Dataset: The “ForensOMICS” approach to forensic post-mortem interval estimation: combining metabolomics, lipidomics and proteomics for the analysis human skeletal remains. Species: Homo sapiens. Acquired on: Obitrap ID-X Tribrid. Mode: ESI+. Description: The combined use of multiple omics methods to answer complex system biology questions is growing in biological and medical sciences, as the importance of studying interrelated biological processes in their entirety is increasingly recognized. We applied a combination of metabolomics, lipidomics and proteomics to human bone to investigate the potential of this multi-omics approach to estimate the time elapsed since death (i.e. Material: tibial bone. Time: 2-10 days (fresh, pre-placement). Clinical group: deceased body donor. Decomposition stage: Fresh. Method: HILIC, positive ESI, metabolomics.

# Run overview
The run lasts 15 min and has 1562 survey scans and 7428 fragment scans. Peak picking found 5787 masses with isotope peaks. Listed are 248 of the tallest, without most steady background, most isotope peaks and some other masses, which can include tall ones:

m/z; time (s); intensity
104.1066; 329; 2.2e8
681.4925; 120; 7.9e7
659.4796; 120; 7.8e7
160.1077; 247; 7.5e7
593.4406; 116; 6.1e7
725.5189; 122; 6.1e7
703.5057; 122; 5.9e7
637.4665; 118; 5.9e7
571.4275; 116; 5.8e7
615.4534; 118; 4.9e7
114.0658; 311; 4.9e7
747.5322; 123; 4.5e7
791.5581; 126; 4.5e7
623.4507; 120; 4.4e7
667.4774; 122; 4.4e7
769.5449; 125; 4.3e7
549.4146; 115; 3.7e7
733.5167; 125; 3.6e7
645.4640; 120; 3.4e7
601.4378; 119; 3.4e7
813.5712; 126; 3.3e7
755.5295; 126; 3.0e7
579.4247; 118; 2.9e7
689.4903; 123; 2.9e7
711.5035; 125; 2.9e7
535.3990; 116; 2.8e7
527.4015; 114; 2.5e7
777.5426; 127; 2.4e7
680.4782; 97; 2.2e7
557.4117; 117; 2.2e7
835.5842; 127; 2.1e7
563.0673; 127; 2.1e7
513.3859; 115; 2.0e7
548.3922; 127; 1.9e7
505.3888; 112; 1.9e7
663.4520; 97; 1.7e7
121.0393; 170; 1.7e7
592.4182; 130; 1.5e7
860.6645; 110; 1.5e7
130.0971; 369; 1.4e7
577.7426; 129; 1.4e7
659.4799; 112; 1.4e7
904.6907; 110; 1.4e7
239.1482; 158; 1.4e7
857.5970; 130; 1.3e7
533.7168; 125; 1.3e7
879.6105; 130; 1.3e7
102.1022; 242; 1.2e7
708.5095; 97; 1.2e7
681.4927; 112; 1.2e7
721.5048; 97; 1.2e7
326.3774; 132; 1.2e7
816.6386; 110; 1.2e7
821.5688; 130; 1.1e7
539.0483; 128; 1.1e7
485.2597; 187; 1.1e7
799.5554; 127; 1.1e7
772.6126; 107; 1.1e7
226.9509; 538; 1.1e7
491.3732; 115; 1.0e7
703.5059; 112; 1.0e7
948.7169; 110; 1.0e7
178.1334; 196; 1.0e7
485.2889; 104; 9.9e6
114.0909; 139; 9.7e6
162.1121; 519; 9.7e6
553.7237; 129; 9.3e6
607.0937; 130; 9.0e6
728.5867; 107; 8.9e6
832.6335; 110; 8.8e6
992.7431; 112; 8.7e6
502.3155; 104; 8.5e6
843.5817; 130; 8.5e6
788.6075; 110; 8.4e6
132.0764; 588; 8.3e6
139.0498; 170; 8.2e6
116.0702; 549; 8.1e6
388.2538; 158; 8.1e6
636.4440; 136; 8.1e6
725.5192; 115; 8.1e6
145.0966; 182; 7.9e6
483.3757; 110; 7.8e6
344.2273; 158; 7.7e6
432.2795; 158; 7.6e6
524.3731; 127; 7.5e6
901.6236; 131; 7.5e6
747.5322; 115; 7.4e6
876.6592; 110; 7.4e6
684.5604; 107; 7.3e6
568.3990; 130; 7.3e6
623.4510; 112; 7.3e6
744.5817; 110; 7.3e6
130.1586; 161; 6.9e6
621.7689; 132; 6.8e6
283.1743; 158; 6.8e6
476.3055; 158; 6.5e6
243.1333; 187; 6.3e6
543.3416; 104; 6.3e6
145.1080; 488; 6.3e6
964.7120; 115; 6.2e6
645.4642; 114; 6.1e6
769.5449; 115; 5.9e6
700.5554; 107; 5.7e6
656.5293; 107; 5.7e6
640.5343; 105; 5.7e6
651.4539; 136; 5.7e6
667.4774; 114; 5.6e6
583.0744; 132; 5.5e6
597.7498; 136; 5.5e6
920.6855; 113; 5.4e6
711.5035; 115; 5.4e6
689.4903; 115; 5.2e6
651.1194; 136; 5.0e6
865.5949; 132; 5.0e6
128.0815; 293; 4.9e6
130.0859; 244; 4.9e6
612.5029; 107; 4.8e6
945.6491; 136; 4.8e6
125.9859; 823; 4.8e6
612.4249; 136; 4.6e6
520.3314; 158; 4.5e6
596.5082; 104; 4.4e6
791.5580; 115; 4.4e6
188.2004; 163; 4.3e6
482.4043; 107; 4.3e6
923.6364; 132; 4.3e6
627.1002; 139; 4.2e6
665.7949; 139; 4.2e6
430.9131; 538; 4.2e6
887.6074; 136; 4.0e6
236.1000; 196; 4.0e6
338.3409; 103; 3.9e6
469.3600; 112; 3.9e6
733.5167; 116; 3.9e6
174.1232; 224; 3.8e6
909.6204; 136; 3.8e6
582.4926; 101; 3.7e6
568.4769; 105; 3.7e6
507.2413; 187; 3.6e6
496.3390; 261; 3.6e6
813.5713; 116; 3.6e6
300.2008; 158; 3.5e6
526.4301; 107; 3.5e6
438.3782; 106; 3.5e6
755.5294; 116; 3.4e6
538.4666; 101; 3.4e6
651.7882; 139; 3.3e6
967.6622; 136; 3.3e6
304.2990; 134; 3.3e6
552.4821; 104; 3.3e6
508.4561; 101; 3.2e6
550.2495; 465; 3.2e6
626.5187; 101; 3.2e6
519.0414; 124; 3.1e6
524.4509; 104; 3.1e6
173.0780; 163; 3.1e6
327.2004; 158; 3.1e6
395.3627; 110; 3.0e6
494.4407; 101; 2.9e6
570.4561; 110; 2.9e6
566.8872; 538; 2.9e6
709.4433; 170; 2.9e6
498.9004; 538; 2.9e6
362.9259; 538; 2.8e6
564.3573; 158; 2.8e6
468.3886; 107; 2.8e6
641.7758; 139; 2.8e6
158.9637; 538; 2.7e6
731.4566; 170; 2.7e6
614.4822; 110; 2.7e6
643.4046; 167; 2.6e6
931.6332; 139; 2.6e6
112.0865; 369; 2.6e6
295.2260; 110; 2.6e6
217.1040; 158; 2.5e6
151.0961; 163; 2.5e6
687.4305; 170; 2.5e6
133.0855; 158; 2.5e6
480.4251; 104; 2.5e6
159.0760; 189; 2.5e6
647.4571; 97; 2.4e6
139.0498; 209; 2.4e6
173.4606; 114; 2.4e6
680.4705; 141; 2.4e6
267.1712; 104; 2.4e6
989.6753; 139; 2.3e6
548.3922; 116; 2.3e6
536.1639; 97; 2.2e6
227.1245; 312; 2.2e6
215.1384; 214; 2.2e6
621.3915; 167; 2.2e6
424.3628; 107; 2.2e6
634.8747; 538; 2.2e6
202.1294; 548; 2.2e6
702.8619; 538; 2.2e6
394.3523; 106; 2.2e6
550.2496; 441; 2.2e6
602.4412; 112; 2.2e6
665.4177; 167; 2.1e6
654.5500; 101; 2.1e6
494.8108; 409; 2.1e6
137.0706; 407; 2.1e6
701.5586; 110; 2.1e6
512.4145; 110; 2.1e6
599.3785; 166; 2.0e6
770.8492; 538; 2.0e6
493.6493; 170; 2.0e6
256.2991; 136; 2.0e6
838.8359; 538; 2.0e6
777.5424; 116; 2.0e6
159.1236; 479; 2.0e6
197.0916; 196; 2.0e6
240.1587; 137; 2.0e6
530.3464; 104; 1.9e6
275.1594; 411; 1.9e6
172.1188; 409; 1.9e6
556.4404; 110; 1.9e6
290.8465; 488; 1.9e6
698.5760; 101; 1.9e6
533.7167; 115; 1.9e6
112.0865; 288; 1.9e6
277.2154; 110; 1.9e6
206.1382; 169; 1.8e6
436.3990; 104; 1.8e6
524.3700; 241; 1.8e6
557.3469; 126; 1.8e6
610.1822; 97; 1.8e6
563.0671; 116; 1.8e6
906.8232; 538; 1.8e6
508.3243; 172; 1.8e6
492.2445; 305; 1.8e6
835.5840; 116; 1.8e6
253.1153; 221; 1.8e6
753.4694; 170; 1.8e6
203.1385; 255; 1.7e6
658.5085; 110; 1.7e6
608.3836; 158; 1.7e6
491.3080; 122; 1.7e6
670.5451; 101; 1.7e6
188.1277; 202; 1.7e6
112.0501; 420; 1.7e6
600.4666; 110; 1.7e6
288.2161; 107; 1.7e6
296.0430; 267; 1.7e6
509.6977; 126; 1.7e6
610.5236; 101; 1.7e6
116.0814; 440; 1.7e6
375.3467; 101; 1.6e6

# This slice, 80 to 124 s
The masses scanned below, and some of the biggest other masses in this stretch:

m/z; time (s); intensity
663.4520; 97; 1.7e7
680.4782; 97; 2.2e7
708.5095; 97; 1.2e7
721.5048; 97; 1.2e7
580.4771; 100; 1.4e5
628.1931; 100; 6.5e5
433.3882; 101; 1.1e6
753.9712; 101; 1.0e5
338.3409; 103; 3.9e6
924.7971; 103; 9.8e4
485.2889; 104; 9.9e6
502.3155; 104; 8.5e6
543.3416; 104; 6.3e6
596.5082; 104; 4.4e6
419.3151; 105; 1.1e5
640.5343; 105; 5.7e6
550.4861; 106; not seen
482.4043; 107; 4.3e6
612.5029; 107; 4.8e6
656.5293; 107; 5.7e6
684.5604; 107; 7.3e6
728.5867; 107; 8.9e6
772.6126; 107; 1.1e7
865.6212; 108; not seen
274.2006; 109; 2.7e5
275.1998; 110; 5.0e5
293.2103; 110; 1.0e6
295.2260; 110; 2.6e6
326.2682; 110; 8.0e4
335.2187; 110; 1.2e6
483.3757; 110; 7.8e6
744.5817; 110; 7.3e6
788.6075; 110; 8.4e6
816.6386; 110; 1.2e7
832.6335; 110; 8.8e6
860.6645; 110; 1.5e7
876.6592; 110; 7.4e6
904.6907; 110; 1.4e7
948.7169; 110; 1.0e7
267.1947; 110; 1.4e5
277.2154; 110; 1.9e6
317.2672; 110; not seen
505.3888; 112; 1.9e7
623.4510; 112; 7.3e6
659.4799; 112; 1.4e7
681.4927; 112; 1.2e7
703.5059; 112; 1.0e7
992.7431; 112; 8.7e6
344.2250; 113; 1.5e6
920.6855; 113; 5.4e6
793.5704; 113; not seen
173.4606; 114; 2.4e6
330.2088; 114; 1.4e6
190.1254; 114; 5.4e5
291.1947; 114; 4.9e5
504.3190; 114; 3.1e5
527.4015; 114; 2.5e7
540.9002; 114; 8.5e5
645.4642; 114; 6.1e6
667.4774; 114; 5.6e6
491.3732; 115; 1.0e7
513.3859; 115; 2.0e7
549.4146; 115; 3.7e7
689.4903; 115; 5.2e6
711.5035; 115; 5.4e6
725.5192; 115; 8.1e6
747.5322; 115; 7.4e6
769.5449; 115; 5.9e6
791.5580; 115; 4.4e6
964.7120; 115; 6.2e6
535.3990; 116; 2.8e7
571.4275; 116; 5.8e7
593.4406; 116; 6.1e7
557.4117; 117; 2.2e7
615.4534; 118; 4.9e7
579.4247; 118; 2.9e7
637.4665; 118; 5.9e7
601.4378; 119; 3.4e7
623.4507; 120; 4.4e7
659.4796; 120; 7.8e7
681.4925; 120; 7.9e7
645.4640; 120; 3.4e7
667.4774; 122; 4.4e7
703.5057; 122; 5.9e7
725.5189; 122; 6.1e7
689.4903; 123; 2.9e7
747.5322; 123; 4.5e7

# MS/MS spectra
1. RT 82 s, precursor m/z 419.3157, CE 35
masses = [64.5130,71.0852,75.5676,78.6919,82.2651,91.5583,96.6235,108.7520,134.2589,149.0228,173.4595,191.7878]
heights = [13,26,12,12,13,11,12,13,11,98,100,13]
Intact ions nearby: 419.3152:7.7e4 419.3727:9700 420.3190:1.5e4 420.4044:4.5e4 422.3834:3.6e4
The ion is C26H43O4+. A better scan would help confirm this. Some main peaks are unassigned, so the spectrum may be mixed.

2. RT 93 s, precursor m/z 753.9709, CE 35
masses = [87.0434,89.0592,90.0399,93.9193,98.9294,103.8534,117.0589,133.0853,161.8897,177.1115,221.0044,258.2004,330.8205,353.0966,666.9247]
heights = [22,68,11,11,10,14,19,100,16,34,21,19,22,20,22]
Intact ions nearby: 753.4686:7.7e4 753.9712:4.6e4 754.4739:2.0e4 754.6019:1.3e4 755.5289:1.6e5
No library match. No formula scored well. The spectrum may be mixed.

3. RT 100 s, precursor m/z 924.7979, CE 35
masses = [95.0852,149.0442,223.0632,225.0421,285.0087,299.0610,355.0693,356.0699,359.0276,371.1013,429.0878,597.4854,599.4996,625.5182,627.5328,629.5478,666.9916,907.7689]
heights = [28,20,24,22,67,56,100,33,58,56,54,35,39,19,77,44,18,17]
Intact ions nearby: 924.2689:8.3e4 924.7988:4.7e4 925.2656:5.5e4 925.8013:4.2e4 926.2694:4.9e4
Reads as siloxane background ion. Estimated probability 0.95. The spectrum may be mixed.

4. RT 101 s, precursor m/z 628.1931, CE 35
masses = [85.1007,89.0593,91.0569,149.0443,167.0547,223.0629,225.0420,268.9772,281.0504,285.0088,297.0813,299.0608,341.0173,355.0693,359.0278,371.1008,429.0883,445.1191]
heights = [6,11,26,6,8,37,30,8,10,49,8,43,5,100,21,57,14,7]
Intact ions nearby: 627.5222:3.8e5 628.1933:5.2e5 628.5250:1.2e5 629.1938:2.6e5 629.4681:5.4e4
Reads as siloxane background ion. Estimated probability 0.95.

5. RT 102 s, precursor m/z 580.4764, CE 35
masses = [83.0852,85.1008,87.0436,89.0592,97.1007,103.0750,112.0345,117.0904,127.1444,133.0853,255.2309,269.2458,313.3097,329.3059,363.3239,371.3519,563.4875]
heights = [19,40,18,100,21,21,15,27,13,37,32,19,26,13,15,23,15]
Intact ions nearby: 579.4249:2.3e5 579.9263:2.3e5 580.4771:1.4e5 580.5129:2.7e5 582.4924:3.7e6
Ion formula probably C31H66NO8+. Estimated probability 0.87. The spectrum may be mixed.
Chance of each structure for C31H62O8 [M+NH4]+: CCCCCCCCCCCCCCCCOCCOCCOCCOCCOCCOCCOCC1CO1 (in silico) (8%); CCCCCCCCCCCCCCCCOCCOCCOCC1COCCOCCOCCOCCO1 (in silico) (7%); other (85%)
Annotated peaks: 269.2458 = C17H33O2+; 255.2309 = C16H31O2+; 117.0904 = C6H13O2+; 103.0750 = C5H11O2+; 97.1007 = C7H13+; 87.0436 = C4H7O2+; 85.1008 = C6H13+; 83.0852 = C6H11+

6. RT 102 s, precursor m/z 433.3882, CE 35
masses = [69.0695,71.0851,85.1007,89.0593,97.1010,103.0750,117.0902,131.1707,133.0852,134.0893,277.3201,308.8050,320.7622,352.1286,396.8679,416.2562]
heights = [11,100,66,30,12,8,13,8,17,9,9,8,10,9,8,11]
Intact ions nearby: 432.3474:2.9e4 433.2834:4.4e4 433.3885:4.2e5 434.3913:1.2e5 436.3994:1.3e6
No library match. Ranked ion formulas (unconfirmed): C25H53O5+ 0.74. Top candidate: [M+H]+ of C25H52O5. Assuming C25H53O5+: fragments: 117.0902 C6H13O2+, 103.0750 C5H11O2+, 97.1010 C7H13+, 85.1007 C6H13+, 71.0851 C5H11+, 69.0695 C5H9+.

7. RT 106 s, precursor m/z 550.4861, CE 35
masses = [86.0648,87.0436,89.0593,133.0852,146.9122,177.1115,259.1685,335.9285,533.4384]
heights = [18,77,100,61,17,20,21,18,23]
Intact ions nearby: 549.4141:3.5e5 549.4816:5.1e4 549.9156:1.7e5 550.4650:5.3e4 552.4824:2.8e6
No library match. No formula scored well.

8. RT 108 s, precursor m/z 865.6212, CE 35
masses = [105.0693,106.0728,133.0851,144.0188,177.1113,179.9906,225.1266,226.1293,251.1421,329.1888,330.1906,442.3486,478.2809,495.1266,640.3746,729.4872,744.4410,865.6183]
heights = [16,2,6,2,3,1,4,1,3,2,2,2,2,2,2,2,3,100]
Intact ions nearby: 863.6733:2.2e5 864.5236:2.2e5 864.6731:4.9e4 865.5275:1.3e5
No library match. No formula scored well.

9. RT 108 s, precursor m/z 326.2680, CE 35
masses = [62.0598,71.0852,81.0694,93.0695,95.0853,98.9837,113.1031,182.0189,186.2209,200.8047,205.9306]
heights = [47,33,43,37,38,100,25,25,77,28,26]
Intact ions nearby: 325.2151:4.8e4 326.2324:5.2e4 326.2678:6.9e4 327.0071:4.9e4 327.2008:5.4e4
Ion formula probably C19H36NO3+. Estimated probability 0.69.
Annotated peaks: 186.2209 = C12H28N+; 95.0853 = C7H11+; 93.0695 = C7H9+; 81.0694 = C6H9+; 71.0852 = C5H11+; 62.0598 = C2H8NO+

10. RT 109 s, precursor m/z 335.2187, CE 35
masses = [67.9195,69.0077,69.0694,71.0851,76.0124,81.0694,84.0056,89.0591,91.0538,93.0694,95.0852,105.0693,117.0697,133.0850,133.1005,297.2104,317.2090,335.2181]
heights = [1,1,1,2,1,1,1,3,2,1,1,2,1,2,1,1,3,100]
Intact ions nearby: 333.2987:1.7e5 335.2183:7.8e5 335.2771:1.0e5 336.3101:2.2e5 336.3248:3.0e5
Ion C18H32NaO4+, likely [M+Na]+ of C18H32O4; structure open. Another ion of the same compound would help confirm this. Estimated probability 0.90.
Annotated peaks: 335.2181 = C18H32NaO4+ (precursor); 133.1005 = C10H13+; 117.0697 = C9H9+; 105.0693 = C8H9+; 95.0852 = C7H11+; 93.0694 = C7H9+; 91.0538 = C7H7+; 81.0694 = C6H9+; 71.0851 = C5H11+; 69.0694 = C5H9+

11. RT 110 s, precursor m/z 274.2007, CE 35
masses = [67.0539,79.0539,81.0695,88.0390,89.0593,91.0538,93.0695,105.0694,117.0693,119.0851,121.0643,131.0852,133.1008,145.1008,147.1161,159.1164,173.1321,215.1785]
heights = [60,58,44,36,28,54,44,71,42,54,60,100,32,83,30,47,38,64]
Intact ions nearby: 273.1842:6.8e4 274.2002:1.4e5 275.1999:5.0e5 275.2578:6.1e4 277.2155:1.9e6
Ion formula probably C14H28NO4+. Estimated probability 0.76.
Annotated peaks: 173.1321 = C13H17+; 159.1164 = C12H15+; 147.1161 = C11H15+; 145.1008 = C11H13+; 133.1008 = C10H13+; 131.0852 = C10H11+; 121.0643 = C8H9O+; 119.0851 = C9H11+; 117.0693 = C9H9+; 105.0694 = C8H9+; 93.0695 = C7H9+; 91.0538 = C7H7+; 88.0390 = C3H6NO2+; 81.0695 = C6H9+; 79.0539 = C6H7+; 67.0539 = C5H7+

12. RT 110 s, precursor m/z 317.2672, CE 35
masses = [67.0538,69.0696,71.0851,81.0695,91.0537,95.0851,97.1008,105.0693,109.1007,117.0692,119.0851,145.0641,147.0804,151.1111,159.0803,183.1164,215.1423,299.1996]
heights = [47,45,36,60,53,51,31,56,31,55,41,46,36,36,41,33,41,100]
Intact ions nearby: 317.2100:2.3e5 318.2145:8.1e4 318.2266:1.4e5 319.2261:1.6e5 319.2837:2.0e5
Ion C18H37O4+, likely [M+H]+ of C18H36O4; structure open. Estimated probability 0.81. Class: Fatty Acyls. A better scan would help confirm this.
Annotated peaks: 151.1111 = C10H15O+; 119.0851 = C9H11+; 117.0692 = C9H9+; 109.1007 = C8H13+; 105.0693 = C8H9+; 97.1008 = C7H13+; 95.0851 = C7H11+; 91.0537 = C7H7+; 81.0695 = C6H9+; 71.0851 = C5H11+; 69.0696 = C5H9+; 67.0538 = C5H7+

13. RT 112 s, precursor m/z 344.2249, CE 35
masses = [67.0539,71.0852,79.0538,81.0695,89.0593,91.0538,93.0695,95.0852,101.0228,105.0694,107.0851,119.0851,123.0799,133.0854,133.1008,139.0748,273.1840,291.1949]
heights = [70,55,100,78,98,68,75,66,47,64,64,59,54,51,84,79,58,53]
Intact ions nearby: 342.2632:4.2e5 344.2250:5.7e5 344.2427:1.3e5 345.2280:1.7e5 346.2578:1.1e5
Ion formula probably C18H34NO3S+. This spectrum alone may not be enough to confirm it. Estimated probability 0.63.
Annotated peaks: 139.0748 = C8H11O2+; 133.1008 = C10H13+; 123.0799 = C8H11O+; 119.0851 = C9H11+; 107.0851 = C8H11+; 105.0694 = C8H9+; 101.0228 = C4H5O3+; 95.0852 = C7H11+; 93.0695 = C7H9+; 91.0538 = C7H7+; 81.0695 = C6H9+; 79.0538 = C6H7+; 71.0852 = C5H11+; 67.0539 = C5H7+

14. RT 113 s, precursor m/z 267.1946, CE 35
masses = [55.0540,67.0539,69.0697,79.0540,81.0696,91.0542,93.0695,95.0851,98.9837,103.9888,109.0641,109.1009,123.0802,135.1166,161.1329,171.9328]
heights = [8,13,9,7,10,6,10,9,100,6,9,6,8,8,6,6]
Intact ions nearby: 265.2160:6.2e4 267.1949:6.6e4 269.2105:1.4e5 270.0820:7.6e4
The ion is C16H27O3+. A better scan would help confirm this. Some main peaks are unassigned, so the spectrum may be mixed.

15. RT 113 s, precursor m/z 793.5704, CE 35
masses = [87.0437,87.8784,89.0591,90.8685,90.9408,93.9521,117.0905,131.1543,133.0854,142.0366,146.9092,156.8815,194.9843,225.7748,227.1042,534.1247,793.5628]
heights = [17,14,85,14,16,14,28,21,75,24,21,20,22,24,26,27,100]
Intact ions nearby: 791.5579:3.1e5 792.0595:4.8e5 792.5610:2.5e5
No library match. No formula scored well.

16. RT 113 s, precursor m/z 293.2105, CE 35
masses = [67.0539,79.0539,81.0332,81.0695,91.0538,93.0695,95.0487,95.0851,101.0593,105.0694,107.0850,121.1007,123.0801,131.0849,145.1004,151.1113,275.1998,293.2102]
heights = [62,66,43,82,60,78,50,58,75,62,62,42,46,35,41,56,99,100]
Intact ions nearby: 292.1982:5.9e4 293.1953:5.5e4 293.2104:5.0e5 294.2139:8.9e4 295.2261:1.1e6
The ion is C18H29O3+. Estimated probability 1.00.
Annotated peaks: 293.2102 = C18H29O3+ (precursor); 275.1998 = C18H27O2+; 151.1113 = C10H15O+; 145.1004 = C11H13+; 131.0849 = C10H11+; 123.0801 = C8H11O+; 121.1007 = C9H13+; 107.0850 = C8H11+; 105.0694 = C8H9+; 101.0593 = C5H9O2+; 95.0851 = C7H11+; 95.0487 = C6H7O+; 93.0695 = C7H9+; 91.0538 = C7H7+; 81.0695 = C6H9+; 81.0332 = C5H5O+; 79.0539 = C6H7+; 67.0539 = C5H7+

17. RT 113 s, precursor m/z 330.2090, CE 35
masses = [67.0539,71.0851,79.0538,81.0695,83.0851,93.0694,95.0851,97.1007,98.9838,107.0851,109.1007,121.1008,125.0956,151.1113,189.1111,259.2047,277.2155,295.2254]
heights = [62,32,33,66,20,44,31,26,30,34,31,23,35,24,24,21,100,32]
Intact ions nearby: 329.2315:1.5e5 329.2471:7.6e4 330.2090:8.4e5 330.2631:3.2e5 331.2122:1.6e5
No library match. No formula scored well.

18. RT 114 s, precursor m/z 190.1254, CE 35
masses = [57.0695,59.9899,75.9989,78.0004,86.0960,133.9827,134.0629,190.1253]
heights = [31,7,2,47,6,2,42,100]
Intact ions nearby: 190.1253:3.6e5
Ion C9H20NOS+, likely [M+H]+ of C9H19NOS; structure open. Estimated probability 0.86.
Annotated peaks: 190.1253 = C9H20NOS+ (precursor); 134.0629 = C5H12NOS+; 86.0960 = C5H12N+; 78.0004 = CH4NOS+; 59.9899 = CH2NS+; 57.0695 = C4H9+

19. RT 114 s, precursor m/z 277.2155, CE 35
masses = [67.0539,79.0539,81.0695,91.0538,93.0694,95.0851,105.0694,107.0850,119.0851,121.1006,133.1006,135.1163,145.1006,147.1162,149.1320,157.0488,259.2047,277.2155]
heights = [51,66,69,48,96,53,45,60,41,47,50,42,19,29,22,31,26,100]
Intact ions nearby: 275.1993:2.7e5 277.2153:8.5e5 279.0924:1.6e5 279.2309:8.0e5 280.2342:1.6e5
The ion is C18H29O2+. Estimated probability 1.00.
Annotated peaks: 277.2155 = C18H29O2+ (precursor); 259.2047 = C18H27O+; 149.1320 = C11H17+; 147.1162 = C11H15+; 145.1006 = C11H13+; 135.1163 = C10H15+; 133.1006 = C10H13+; 121.1006 = C9H13+; 119.0851 = C9H11+; 107.0850 = C8H11+; 105.0694 = C8H9+; 95.0851 = C7H11+; 93.0694 = C7H9+; 91.0538 = C7H7+; 81.0695 = C6H9+; 79.0539 = C6H7+; 67.0539 = C5H7+

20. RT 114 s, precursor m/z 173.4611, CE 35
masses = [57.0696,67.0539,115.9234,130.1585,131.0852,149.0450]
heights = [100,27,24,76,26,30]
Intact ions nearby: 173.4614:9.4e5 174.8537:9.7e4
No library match. No formula scored well.

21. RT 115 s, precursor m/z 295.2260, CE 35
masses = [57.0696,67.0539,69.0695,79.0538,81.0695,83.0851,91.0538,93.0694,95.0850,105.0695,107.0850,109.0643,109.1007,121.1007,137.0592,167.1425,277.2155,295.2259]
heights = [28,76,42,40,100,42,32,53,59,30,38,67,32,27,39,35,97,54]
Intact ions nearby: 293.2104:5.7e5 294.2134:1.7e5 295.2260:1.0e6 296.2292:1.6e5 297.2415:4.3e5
The ion is C18H31O3+. Estimated probability 1.00.
Annotated peaks: 295.2259 = C18H31O3+ (precursor); 277.2155 = C18H29O2+; 167.1425 = C11H19O+; 137.0592 = C8H9O2+; 121.1007 = C9H13+; 109.1007 = C8H13+; 109.0643 = C7H9O+; 107.0850 = C8H11+; 105.0695 = C8H9+; 95.0850 = C7H11+; 93.0694 = C7H9+; 91.0538 = C7H7+; 83.0851 = C6H11+; 81.0695 = C6H9+; 79.0538 = C6H7+; 69.0695 = C5H9+; 67.0539 = C5H7+; 57.0696 = C4H9+

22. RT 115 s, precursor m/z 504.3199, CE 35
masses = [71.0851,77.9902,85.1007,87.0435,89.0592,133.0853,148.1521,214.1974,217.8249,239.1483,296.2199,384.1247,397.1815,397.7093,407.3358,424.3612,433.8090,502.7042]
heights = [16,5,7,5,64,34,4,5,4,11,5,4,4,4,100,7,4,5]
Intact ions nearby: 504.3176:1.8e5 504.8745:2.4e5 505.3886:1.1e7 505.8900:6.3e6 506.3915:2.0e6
Likely C12-alkyl-5-ethoxy-sulfate, CCCCCCCCCCCCOCCOCCOCCOCCOCCOS(=O)(=O)O or a close isomer (C22H46O9S, [M+NH4]+). Estimated probability 0.71. Class: Organic sulfuric acids and derivatives. The spectrum may be mixed.
Annotated peaks: 407.3358 = C22H47O6+; 239.1483 = C10H23O6+; 133.0853 = C6H13O3+; 89.0592 = C4H9O2+; 87.0435 = C4H7O2+; 85.1007 = C6H13+; 71.0851 = C5H11+

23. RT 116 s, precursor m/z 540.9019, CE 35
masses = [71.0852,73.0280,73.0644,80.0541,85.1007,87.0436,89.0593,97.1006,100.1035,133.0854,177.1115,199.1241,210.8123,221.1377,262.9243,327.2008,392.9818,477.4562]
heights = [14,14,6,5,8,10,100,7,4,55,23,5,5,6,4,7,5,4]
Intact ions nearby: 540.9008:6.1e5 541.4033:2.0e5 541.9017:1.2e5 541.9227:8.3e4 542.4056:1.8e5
Reads as multiply charged ion. Another ion of the same compound would help confirm this. Estimated probability 0.90.

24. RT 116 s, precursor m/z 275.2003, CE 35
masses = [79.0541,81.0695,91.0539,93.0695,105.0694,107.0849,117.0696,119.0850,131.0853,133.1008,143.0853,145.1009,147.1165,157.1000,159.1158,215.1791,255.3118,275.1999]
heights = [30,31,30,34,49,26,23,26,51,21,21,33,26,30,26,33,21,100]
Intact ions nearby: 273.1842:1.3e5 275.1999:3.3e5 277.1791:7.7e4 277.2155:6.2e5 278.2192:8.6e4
Comes out with scan 16, which has this ion among its fragments, so it may be a piece formed before the scan. Without that clue: The ion is C18H27O2+. Estimated probability 0.99. Class: Fatty Acyls. Possibly formed in the source.
Annotated peaks: 275.1999 = C18H27O2+ (precursor); 215.1791 = C16H23+; 159.1158 = C12H15+; 157.1000 = C12H13+; 147.1165 = C11H15+; 145.1009 = C11H13+; 143.0853 = C11H11+; 133.1008 = C10H13+; 131.0853 = C10H11+; 119.0850 = C9H11+; 117.0696 = C9H9+; 107.0849 = C8H11+; 105.0694 = C8H9+; 93.0695 = C7H9+; 91.0539 = C7H7+; 81.0695 = C6H9+; 79.0541 = C6H7+

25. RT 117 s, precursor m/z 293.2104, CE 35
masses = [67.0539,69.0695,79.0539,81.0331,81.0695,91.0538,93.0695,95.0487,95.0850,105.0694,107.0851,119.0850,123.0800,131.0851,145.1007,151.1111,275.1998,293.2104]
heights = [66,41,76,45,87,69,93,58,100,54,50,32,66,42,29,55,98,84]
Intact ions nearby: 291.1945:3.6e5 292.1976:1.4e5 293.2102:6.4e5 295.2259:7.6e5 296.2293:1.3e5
The ion is C18H29O3+. Estimated probability 0.99.
Annotated peaks: 293.2104 = C18H29O3+ (precursor); 275.1998 = C18H27O2+; 151.1111 = C10H15O+; 145.1007 = C11H13+; 131.0851 = C10H11+; 123.0800 = C8H11O+; 119.0850 = C9H11+; 107.0851 = C8H11+; 105.0694 = C8H9+; 95.0850 = C7H11+; 95.0487 = C6H7O+; 93.0695 = C7H9+; 91.0538 = C7H7+; 81.0695 = C6H9+; 81.0331 = C5H5O+; 79.0539 = C6H7+; 69.0695 = C5H9+; 67.0539 = C5H7+

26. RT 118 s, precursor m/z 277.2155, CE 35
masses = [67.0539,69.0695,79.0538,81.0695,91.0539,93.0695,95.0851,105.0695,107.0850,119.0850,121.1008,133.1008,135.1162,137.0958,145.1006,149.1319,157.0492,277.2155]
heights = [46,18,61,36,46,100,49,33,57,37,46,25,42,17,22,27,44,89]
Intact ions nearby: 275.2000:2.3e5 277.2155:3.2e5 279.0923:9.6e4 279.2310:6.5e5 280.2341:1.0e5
Appears at about the same time as scan 21, which has this ion among its fragments, so it may be a piece broken off in the ion source. From this scan alone: The ion is C18H29O2+. Estimated probability 1.00. Class: Fatty Acyls.
Annotated peaks: 277.2155 = C18H29O2+ (precursor); 149.1319 = C11H17+; 145.1006 = C11H13+; 137.0958 = C9H13O+; 135.1162 = C10H15+; 133.1008 = C10H13+; 121.1008 = C9H13+; 119.0850 = C9H11+; 107.0850 = C8H11+; 105.0695 = C8H9+; 95.0851 = C7H11+; 93.0695 = C7H9+; 91.0539 = C7H7+; 81.0695 = C6H9+; 79.0538 = C6H7+; 69.0695 = C5H9+; 67.0539 = C5H7+

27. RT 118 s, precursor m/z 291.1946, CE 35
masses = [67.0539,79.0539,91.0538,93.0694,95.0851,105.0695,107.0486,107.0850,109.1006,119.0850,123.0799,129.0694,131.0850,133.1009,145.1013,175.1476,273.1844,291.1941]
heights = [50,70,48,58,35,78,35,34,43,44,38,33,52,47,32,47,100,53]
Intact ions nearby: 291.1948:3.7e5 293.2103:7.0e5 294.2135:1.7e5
The ion is C18H27O3+. Estimated probability 1.00.
Annotated peaks: 291.1941 = C18H27O3+ (precursor); 273.1844 = C18H25O2+; 175.1476 = C13H19+; 145.1013 = C11H13+; 133.1009 = C10H13+; 131.0850 = C10H11+; 129.0694 = C10H9+; 123.0799 = C8H11O+; 119.0850 = C9H11+; 109.1006 = C8H13+; 107.0850 = C8H11+; 107.0486 = C7H7O+; 105.0695 = C8H9+; 95.0851 = C7H11+; 93.0694 = C7H9+; 91.0538 = C7H7+; 79.0539 = C6H7+; 67.0539 = C5H7+

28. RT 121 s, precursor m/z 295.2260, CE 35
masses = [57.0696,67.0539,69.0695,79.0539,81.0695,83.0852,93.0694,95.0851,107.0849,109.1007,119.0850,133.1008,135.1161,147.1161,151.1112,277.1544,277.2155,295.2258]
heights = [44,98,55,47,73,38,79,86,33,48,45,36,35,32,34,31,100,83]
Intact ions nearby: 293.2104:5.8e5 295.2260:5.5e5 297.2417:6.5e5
The ion is C18H31O3+. Estimated probability 1.00.
Annotated peaks: 295.2258 = C18H31O3+ (precursor); 277.2155 = C18H29O2+; 151.1112 = C10H15O+; 147.1161 = C11H15+; 135.1161 = C10H15+; 133.1008 = C10H13+; 119.0850 = C9H11+; 109.1007 = C8H13+; 107.0849 = C8H11+; 95.0851 = C7H11+; 93.0694 = C7H9+; 83.0852 = C6H11+; 81.0695 = C6H9+; 79.0539 = C6H7+; 69.0695 = C5H9+; 67.0539 = C5H7+; 57.0696 = C4H9+

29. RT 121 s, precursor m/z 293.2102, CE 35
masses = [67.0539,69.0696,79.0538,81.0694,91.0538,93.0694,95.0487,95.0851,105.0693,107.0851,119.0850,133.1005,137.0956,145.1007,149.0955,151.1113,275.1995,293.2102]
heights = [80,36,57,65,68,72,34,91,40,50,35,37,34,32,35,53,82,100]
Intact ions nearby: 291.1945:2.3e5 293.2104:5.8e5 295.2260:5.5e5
The ion is C18H29O3+. Estimated probability 1.00. Class: Fatty Acyls.
Annotated peaks: 293.2102 = C18H29O3+ (precursor); 275.1995 = C18H27O2+; 151.1113 = C10H15O+; 149.0955 = C10H13O+; 145.1007 = C11H13+; 137.0956 = C9H13O+; 133.1005 = C10H13+; 119.0850 = C9H11+; 107.0851 = C8H11+; 105.0693 = C8H9+; 95.0851 = C7H11+; 95.0487 = C6H7O+; 93.0694 = C7H9+; 91.0538 = C7H7+; 81.0694 = C6H9+; 79.0538 = C6H7+; 69.0696 = C5H9+; 67.0539 = C5H7+

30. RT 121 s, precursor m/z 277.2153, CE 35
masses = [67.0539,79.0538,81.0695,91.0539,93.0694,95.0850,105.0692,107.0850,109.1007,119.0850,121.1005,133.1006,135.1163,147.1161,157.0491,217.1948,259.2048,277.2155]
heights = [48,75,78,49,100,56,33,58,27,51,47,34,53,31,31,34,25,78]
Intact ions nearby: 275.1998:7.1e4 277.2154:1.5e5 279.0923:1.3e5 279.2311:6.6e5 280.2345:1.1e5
Appears at about the same time as scan 21, whose fragments include this mass, so it may be a piece broken off in the ion source. From this scan alone: The ion is C18H29O2+. Estimated probability 1.00.
Annotated peaks: 277.2155 = C18H29O2+ (precursor); 259.2048 = C18H27O+; 217.1948 = C16H25+; 147.1161 = C11H15+; 135.1163 = C10H15+; 133.1006 = C10H13+; 121.1005 = C9H13+; 119.0850 = C9H11+; 109.1007 = C8H13+; 107.0850 = C8H11+; 105.0692 = C8H9+; 95.0850 = C7H11+; 93.0694 = C7H9+; 91.0539 = C7H7+; 81.0695 = C6H9+; 79.0538 = C6H7+; 67.0539 = C5H7+

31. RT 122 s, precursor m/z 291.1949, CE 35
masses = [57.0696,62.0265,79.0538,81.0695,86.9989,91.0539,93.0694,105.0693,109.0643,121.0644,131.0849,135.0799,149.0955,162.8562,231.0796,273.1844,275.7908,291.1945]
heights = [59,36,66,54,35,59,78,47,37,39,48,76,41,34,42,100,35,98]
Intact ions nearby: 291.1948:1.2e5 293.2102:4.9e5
The ion is C18H27O3+. Estimated probability 0.99.
Chance of each structure for C18H26O3 [M+H]+: CC1=CC2=CCC3C(C)(C)C(O)C(O)CC3(C)C2CC1=O (5%); CC12C=CCOC1=CCC1C2CCC2(C(O)O)CCCC12 (3%); CC12C=CCOC1=CCC1C2CCC2(C)C1CCC2(O)O (3%); oxabolone, CC12CCC3C4CCC(=O)C(O)=C4CCC3C1CCC2O (3%); other (86%)
Annotated peaks: 291.1945 = C18H27O3+ (precursor); 273.1844 = C18H25O2+; 149.0955 = C10H13O+; 135.0799 = C9H11O+; 131.0849 = C10H11+; 121.0644 = C8H9O+; 109.0643 = C7H9O+; 105.0693 = C8H9+; 93.0694 = C7H9+; 91.0539 = C7H7+; 81.0695 = C6H9+; 79.0538 = C6H7+; 57.0696 = C4H9+

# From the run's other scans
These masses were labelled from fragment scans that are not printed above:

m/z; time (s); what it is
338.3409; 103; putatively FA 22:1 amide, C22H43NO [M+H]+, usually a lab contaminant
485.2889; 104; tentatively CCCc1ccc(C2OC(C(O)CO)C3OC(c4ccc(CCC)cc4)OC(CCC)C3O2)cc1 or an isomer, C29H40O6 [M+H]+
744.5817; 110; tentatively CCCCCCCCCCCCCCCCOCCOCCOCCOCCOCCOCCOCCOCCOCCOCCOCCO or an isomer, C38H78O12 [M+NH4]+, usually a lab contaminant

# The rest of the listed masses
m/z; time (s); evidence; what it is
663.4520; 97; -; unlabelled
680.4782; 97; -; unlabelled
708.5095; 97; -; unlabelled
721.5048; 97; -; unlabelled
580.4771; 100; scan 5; tentatively C31H66NO8+ (the spectrum may be mixed)
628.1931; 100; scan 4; probably a siloxane background ion
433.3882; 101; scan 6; unlabelled
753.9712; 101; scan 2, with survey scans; probably an isotope peak of 753.4694
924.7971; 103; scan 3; probably a siloxane background ion
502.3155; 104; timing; probably [M+NH4]+ of the molecule that gives 485.2889 (C29H40O6)
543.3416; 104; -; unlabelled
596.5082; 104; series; probably a PEG-type polymer or detergent, in a series with steps of C2H4O
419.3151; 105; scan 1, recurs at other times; probably C26H43O4+ (the spectrum may be mixed) (perhaps background, or a peak's tail)
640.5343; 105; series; probably a PEG-type polymer or detergent, in a series with steps of C2H4O
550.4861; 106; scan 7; unlabelled
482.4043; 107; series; probably a PEG-type polymer or detergent, in a series with steps of C2H4O
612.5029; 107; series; probably a PEG-type polymer or detergent, in a series with steps of C2H4O
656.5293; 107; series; probably a PEG-type polymer or detergent, in a series with steps of C2H4O
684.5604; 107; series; probably a PEG-type polymer or detergent, in a series with steps of C2H4O
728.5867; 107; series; probably a PEG-type polymer or detergent, in a series with steps of C2H4O
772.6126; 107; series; probably a PEG-type polymer or detergent, in a series with steps of C2H4O
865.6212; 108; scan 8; unlabelled
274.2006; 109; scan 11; tentatively C14H28NO4+
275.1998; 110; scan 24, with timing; C18H27O2+, probably an in-source fragment of the molecule that gives 293.2103 (C18H29O3+)
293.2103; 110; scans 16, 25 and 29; C18H29O3+
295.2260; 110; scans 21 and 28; C18H31O3+
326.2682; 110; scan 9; tentatively C19H36NO3+
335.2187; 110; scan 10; probably C18H32O4 [M+Na]+
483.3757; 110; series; probably a PEG-type polymer or detergent, in a series with steps of C2H4O
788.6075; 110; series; probably a PEG-type polymer or detergent, in a series with steps of C2H4O
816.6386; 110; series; probably a PEG-type polymer or detergent, in a series with steps of C2H4O
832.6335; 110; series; probably a PEG-type polymer or detergent, in a series with steps of C2H4O
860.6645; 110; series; probably a PEG-type polymer or detergent, in a series with steps of C2H4O
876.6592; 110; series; probably a PEG-type polymer or detergent, in a series with steps of C2H4O
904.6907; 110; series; probably a PEG-type polymer or detergent, in a series with steps of C2H4O
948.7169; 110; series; probably a PEG-type polymer or detergent, in a series with steps of C2H4O
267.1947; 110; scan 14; probably C16H27O3+ (the spectrum may be mixed)
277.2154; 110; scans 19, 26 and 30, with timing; C18H29O2+, probably an in-source fragment of the molecule that gives 295.2260 (C18H31O3+)
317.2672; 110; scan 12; probably C18H36O4 [M+H]+ (not in the survey scan, so doubtful)
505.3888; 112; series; probably a PEG-type polymer or detergent, in a series with steps of C2H4O
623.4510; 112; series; probably a PEG-type polymer or detergent, in a series with steps of C2H4O
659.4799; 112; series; probably a PEG-type polymer or detergent, in a series with steps of C2H4O
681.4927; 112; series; probably a PEG-type polymer or detergent, in a series with steps of C2H4O
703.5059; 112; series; probably a PEG-type polymer or detergent, in a series with steps of C2H4O
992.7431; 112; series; probably a PEG-type polymer or detergent, in a series with steps of C2H4O
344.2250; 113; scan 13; tentatively C18H34NO3S+
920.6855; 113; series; probably a PEG-type polymer or detergent, in a series with steps of C2H4O
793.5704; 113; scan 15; unlabelled
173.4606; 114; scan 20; unlabelled
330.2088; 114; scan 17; unlabelled
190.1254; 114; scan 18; probably C9H19NOS [M+H]+
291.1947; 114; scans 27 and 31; C18H27O3+, in a PEG-type series, so probably a contaminant
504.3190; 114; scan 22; likely C12-alkyl-5-ethoxy-sulfate or an isomer, C22H46O9S [M+NH4]+ (the spectrum may be mixed), usually a lab contaminant
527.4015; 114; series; probably a PEG-type polymer or detergent, in a series with steps of C2H4O
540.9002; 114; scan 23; probably a multiply charged ion, in a PEG-type series, so probably a contaminant
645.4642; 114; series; probably a PEG-type polymer or detergent, in a series with steps of C2H4O
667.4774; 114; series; probably a PEG-type polymer or detergent, in a series with steps of C2H4O
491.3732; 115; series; probably a PEG-type polymer or detergent, in a series with steps of C2H4O
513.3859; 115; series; probably a PEG-type polymer or detergent, in a series with steps of C2H4O
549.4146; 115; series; probably a PEG-type polymer or detergent, in a series with steps of C2H4O
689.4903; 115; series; probably a PEG-type polymer or detergent, in a series with steps of C2H4O
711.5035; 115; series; probably a PEG-type polymer or detergent, in a series with steps of C2H4O
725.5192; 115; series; probably a PEG-type polymer or detergent, in a series with steps of C2H4O
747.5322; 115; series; probably a PEG-type polymer or detergent, in a series with steps of C2H4O
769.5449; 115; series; probably a PEG-type polymer or detergent, in a series with steps of C2H4O
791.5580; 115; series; probably a PEG-type polymer or detergent, in a series with steps of C2H4O
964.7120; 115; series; probably a PEG-type polymer or detergent, in a series with steps of C2H4O
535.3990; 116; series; probably a PEG-type polymer or detergent, in a series with steps of C2H4O
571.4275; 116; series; probably a PEG-type polymer or detergent, in a series with steps of C2H4O
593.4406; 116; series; probably a PEG-type polymer or detergent, in a series with steps of C2H4O
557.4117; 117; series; probably a PEG-type polymer or detergent, in a series with steps of C2H4O
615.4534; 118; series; probably a PEG-type polymer or detergent, in a series with steps of C2H4O
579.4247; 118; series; probably a PEG-type polymer or detergent, in a series with steps of C2H4O
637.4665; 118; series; probably a PEG-type polymer or detergent, in a series with steps of C2H4O
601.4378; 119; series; probably a PEG-type polymer or detergent, in a series with steps of C2H4O
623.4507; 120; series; probably a PEG-type polymer or detergent, in a series with steps of C2H4O
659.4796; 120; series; probably a PEG-type polymer or detergent, in a series with steps of C2H4O
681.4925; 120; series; probably a PEG-type polymer or detergent, in a series with steps of C2H4O
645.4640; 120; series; probably a PEG-type polymer or detergent, in a series with steps of C2H4O
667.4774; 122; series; probably a PEG-type polymer or detergent, in a series with steps of C2H4O
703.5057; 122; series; probably a PEG-type polymer or detergent, in a series with steps of C2H4O
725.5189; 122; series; probably a PEG-type polymer or detergent, in a series with steps of C2H4O
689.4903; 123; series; probably a PEG-type polymer or detergent, in a series with steps of C2H4O
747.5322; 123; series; probably a PEG-type polymer or detergent, in a series with steps of C2H4O

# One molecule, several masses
- At 104 s, 2 masses probably come from one molecule, tentatively CCCc1ccc(C2OC(C(O)CO)C3OC(c4ccc(CCC)cc4)OC(CCC)C3O2)cc1 or an isomer (C29H40O6): 485.2889 [M+H]+ and 502.3155 [M+NH4]+.